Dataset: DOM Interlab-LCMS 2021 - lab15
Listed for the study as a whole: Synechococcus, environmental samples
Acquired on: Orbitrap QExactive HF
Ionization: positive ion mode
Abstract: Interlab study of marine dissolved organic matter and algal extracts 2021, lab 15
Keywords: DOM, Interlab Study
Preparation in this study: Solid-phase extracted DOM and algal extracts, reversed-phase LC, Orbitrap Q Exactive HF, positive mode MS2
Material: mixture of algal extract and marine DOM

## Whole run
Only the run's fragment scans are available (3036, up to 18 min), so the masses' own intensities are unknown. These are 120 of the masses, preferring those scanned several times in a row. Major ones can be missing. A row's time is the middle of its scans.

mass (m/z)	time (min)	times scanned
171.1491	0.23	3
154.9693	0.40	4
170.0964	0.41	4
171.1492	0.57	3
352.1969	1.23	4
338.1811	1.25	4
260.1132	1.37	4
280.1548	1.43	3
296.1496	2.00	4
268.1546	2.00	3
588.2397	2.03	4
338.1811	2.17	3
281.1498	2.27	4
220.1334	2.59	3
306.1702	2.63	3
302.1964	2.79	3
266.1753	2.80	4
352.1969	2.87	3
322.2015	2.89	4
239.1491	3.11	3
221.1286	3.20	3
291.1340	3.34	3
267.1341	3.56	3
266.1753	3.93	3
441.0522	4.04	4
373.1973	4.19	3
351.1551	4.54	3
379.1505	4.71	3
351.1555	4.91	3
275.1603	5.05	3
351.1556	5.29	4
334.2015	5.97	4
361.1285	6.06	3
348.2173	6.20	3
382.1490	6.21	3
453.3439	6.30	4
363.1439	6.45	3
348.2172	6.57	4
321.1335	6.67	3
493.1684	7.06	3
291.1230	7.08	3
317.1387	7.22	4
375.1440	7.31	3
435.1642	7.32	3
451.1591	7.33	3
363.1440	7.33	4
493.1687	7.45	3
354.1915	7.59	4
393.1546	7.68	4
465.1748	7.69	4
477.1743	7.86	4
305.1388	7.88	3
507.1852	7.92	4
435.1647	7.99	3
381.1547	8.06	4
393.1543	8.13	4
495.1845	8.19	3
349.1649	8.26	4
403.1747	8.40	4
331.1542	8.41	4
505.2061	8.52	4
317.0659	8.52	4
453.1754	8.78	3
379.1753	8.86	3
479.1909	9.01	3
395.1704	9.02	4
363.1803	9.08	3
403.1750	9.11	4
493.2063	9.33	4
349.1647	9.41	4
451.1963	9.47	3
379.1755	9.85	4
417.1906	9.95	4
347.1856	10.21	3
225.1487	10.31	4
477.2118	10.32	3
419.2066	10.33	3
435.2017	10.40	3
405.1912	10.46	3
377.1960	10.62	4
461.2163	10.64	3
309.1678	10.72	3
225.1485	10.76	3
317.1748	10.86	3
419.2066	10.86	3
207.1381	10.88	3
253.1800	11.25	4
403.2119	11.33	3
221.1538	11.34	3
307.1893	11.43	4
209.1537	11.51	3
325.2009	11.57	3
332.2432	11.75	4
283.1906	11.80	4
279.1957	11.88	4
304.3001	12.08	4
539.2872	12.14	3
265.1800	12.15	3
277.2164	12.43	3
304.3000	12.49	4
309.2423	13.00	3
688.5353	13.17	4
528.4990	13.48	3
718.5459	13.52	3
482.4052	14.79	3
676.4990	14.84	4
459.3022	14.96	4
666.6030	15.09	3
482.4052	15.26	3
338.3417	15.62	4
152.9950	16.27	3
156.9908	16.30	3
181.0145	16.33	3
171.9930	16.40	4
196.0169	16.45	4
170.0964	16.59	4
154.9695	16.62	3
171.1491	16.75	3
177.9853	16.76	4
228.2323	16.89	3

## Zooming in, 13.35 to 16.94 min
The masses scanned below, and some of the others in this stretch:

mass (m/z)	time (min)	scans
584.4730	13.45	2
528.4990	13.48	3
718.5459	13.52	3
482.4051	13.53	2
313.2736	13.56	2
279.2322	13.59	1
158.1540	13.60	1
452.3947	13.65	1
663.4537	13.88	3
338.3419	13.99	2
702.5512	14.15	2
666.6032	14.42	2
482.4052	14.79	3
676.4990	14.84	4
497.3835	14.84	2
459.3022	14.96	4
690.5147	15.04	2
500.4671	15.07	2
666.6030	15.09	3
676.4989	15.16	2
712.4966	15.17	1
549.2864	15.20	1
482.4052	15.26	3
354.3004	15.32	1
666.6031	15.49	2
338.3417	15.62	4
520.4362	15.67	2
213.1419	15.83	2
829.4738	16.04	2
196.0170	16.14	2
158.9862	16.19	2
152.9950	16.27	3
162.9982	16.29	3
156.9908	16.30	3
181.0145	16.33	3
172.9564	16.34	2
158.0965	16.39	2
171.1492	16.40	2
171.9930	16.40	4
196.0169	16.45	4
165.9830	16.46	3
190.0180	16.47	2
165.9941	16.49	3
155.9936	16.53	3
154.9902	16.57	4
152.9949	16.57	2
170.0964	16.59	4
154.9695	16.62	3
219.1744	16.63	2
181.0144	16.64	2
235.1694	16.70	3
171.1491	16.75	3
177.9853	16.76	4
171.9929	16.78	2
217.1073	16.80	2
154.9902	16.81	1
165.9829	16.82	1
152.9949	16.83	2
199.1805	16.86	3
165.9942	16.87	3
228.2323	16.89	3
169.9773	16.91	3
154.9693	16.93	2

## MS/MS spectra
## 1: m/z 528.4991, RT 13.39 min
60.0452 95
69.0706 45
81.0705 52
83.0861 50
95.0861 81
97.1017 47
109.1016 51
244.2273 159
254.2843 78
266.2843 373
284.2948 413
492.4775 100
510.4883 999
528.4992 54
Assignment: The ion is C32H66NO4+. Estimated probability 1.00. Class: Sphingolipids.
Annotated peaks: 528.4992 C32H66NO4+ (precursor); 510.4883 C32H64NO3+ (H2O lost); 492.4775 C32H62NO2+ (2 H2O lost); 284.2948 C18H38NO+; 266.2843 C18H36N+; 254.2843 C17H36N+; 244.2273 C14H30NO2+; 109.1016 C8H13+; 97.1017 C7H13+; 95.0861 C7H11+; 83.0861 C6H11+; 81.0705 C6H9+; 69.0706 C5H9+; 60.0452 C2H6NO+

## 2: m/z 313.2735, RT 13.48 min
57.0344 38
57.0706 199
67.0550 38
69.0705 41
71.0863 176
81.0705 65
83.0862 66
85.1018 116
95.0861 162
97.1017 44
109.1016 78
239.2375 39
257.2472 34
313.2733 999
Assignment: Probably MG 16:0, C19H38O4, as [M+H-H2O]+. Estimated probability 0.82.
Annotated peaks: 313.2733 C19H37O3+ (precursor); 257.2472 C16H33O2+ (C3H4O lost); 239.2375 C16H31O+ (C3H6O2 lost); 109.1016 C8H13+; 97.1017 C7H13+; 95.0861 C7H11+; 85.1018 C6H13+; 83.0862 C6H11+; 81.0705 C6H9+; 71.0863 C5H11+; 69.0705 C5H9+; 67.0550 C5H7+; 57.0706 C4H9+; 57.0344 C3H5O+

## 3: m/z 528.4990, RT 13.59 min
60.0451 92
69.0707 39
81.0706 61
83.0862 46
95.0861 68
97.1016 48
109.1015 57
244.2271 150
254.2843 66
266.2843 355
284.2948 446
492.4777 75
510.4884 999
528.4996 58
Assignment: The ion is C32H66NO4+. Estimated probability 1.00.
Annotated peaks: 528.4996 C32H66NO4+ (precursor); 510.4884 C32H64NO3+ (H2O lost); 492.4777 C32H62NO2+ (2 H2O lost); 284.2948 C18H38NO+; 266.2843 C18H36N+; 254.2843 C17H36N+; 244.2271 C14H30NO2+; 109.1015 C8H13+; 97.1016 C7H13+; 95.0861 C7H11+; 83.0862 C6H11+; 81.0706 C6H9+; 60.0451 C2H6NO+

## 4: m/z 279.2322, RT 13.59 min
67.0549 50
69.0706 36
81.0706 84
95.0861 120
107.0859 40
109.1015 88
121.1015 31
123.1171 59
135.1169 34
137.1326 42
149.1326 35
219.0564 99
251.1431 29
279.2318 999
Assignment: The ion is C18H31O2+. Estimated probability 1.00.
Annotated peaks: 279.2318 C18H31O2+ (precursor); 149.1326 C11H17+; 137.1326 C10H17+; 135.1169 C10H15+; 123.1171 C9H15+; 121.1015 C9H13+; 109.1015 C8H13+; 107.0859 C8H11+; 95.0861 C7H11+; 81.0706 C6H9+; 69.0706 C5H9+; 67.0549 C5H7+

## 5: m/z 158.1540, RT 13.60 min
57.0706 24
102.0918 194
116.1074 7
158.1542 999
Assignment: Ion C9H20NO+, likely [M+H]+ of C9H19NO; structure open. Estimated probability 0.98.
Annotated peaks: 158.1542 C9H20NO+ (precursor); 102.0918 C5H12NO+ (C4H8 lost); 57.0706 C4H9+

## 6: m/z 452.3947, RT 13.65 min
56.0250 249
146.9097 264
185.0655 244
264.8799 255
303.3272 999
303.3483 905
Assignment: Tentative composition C24H54NO6+. This ion alone may not settle the call.

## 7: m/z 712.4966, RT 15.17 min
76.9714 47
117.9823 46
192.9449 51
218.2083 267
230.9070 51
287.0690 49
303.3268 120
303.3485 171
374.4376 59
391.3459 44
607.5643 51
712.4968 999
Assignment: The ion is C37H71NNaO10+. This ion alone may not settle the call.

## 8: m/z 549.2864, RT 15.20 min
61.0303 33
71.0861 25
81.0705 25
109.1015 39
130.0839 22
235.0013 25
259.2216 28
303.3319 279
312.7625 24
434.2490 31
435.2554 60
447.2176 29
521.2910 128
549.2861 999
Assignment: Small ions: 109.1015 C8H13+, 81.0705 C6H9+, 71.0861 C5H11+. No confident formula. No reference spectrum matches.

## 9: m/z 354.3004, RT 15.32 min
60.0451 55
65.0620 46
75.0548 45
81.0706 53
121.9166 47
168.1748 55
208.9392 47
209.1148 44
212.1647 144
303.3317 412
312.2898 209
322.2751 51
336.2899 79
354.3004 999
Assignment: The ion is C21H40NO3+. Estimated probability 0.92.
Annotated peaks: 354.3004 C21H40NO3+ (precursor); 336.2899 C21H38NO2+ (H2O lost); 322.2751 C20H36NO2+ (CH4O lost); 312.2898 C19H38NO2+ (C2H2O lost); 212.1647 C12H22NO2+; 168.1748 C11H22N+; 81.0706 C6H9+; 60.0451 C2H6NO+

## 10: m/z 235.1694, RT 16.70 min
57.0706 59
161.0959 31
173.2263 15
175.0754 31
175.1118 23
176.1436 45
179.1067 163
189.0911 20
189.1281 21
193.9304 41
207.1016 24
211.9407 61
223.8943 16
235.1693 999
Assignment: Tentatively Petasol, C=C(C)C1CC2(C)C(=CC1=O)CCC(O)C2C (C15H22O2, [M+H]+). Estimated probability 0.56.
Structure candidates for C15H22O2 [M+H]+, most likely first: Petasol, C=C(C)C1CC2(C)C(=CC1=O)CCC(O)C2C, p=56%; 3,5-Ditert-butyl-4-hydroxybenzaldehyde, CC(C)(C)c1cc(C=O)cc(C(C)(C)C)c1O, p=9%; other, p=35%
Annotated peaks: 235.1693 C15H23O2+ (precursor); 189.1281 C13H17O+ (C2H6O lost); 179.1067 C11H15O2+ (C4H8 lost); 175.1118 C12H15O+ (C3H8O lost); 161.0959 C11H13O+ (C4H10O lost); 57.0706 C4H9+

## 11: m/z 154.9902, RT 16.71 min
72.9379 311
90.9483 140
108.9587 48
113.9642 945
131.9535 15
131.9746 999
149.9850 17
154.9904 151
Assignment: Reads as inorganic or metal-containing ion. Estimated probability 0.80.

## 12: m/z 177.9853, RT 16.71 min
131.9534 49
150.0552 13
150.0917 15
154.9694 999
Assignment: Reads as inorganic or metal-containing ion. A better scan would help confirm this. Estimated probability 0.78.

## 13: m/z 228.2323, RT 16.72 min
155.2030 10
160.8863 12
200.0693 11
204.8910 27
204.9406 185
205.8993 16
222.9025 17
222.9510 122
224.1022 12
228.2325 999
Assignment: Reads as inorganic or metal-containing ion. Estimated probability 0.80.

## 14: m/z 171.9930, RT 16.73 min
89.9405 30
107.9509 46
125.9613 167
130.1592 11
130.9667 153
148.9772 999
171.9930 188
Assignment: Reads as inorganic or metal-containing ion. Estimated probability 0.80.

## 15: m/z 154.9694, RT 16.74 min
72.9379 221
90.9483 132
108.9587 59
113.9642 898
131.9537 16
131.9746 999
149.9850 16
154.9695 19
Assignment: Reads as inorganic or metal-containing ion. Estimated probability 0.80.

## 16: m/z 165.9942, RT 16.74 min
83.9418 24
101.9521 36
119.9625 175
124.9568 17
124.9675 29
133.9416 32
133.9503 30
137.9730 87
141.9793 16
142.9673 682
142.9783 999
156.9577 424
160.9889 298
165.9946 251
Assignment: Reads as inorganic or metal-containing ion. Estimated probability 0.80.

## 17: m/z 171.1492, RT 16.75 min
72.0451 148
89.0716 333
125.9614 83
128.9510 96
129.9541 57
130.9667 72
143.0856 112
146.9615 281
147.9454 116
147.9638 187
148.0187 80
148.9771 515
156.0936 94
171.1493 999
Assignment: Tentative composition C9H19N2O+.

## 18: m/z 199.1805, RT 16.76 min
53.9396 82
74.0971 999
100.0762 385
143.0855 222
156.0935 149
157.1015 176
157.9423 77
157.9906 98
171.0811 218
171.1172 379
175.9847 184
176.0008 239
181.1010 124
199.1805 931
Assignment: Ion C11H23N2O+, likely [M+H]+ of C11H22N2O; structure open.

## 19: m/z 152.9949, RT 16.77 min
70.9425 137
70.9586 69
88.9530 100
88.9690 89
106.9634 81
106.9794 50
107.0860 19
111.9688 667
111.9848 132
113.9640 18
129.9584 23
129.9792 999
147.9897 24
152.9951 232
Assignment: Reads as inorganic or metal-containing ion. Estimated probability 0.80.

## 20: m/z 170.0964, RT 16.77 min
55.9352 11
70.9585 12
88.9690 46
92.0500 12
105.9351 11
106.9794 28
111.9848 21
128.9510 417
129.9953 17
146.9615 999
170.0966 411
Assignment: Tentative composition C12H12N+. Much of the strong signal is not assigned to this ion.

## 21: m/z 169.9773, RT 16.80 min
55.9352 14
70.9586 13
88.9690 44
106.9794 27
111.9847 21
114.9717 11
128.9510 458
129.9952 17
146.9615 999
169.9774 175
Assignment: Reads as inorganic or metal-containing ion. Estimated probability 0.80.

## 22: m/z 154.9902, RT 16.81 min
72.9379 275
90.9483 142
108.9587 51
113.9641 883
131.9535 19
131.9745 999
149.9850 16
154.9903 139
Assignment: Reads as inorganic or metal-containing ion. Estimated probability 0.80.

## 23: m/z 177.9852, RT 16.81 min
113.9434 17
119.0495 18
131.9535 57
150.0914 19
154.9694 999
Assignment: Reads as inorganic or metal-containing ion. Estimated probability 0.80.

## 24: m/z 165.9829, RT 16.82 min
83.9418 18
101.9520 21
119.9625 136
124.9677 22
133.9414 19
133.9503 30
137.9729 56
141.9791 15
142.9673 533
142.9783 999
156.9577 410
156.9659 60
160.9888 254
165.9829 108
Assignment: Reads as inorganic or metal-containing ion. Estimated probability 0.80.

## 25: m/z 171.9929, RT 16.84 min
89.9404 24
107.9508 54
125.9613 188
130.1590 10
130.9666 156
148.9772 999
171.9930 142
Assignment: Reads as inorganic or metal-containing ion. Estimated probability 0.80.

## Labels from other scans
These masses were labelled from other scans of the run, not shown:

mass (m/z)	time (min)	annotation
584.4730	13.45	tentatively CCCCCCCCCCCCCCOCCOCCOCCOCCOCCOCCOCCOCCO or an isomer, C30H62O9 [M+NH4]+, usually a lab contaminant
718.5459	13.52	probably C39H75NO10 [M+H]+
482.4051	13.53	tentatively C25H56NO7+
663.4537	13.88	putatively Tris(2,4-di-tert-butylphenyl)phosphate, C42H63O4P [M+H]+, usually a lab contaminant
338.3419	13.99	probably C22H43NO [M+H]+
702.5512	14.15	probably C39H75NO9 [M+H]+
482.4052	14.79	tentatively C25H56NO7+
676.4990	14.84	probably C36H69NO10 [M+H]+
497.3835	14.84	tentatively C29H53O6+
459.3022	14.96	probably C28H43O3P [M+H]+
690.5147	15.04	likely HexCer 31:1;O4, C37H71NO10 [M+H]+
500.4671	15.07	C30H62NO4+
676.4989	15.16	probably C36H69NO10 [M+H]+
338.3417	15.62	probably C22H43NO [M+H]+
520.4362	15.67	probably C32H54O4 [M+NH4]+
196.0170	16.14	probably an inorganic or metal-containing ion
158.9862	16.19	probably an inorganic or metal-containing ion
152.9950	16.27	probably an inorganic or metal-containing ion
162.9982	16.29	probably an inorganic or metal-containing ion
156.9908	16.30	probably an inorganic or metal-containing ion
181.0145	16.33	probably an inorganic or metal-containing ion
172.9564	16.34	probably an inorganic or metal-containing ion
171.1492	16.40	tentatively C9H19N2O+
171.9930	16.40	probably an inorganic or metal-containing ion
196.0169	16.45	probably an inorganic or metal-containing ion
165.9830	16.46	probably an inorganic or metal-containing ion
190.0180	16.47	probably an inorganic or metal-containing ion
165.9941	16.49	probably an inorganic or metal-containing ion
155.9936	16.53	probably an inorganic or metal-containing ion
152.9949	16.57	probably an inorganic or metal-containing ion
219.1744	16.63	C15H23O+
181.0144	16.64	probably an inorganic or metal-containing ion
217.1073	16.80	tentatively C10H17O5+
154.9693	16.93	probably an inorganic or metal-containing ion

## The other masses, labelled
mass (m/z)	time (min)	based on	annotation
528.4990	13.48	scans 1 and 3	C32H66NO4+
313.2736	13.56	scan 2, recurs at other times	likely MG 16:0, C19H38O4 [M+H-H2O]+ (perhaps background, or a peak's tail)
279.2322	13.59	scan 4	C18H31O2+
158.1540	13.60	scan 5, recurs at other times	probably C9H19NO [M+H]+ (perhaps background, or a peak's tail)
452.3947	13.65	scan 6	tentatively C24H54NO6+
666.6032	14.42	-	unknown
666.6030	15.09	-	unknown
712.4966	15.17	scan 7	probably C37H71NNaO10+
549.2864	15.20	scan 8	unknown
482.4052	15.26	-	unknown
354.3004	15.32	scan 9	C21H40NO3+
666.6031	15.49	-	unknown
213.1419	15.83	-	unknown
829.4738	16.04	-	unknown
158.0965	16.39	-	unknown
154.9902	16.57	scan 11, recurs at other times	probably an inorganic or metal-containing ion (perhaps background, or a peak's tail)
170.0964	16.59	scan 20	tentatively C12H12N+ (the spectrum may be mixed)
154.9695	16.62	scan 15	probably an inorganic or metal-containing ion
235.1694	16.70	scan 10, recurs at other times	tentatively Petasol, C15H22O2 [M+H]+ (perhaps background, or a peak's tail)
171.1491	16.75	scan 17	tentatively C9H19N2O+
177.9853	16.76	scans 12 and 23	probably an inorganic or metal-containing ion
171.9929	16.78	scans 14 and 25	probably an inorganic or metal-containing ion
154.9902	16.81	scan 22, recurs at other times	probably an inorganic or metal-containing ion (perhaps background, or a peak's tail)
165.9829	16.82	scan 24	probably an inorganic or metal-containing ion
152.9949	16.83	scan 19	probably an inorganic or metal-containing ion
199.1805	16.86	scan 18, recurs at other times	probably C11H22N2O [M+H]+ (perhaps background, or a peak's tail)
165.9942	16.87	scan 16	probably an inorganic or metal-containing ion
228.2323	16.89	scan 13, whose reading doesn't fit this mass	unknown
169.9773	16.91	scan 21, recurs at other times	probably an inorganic or metal-containing ion (perhaps background, or a peak's tail)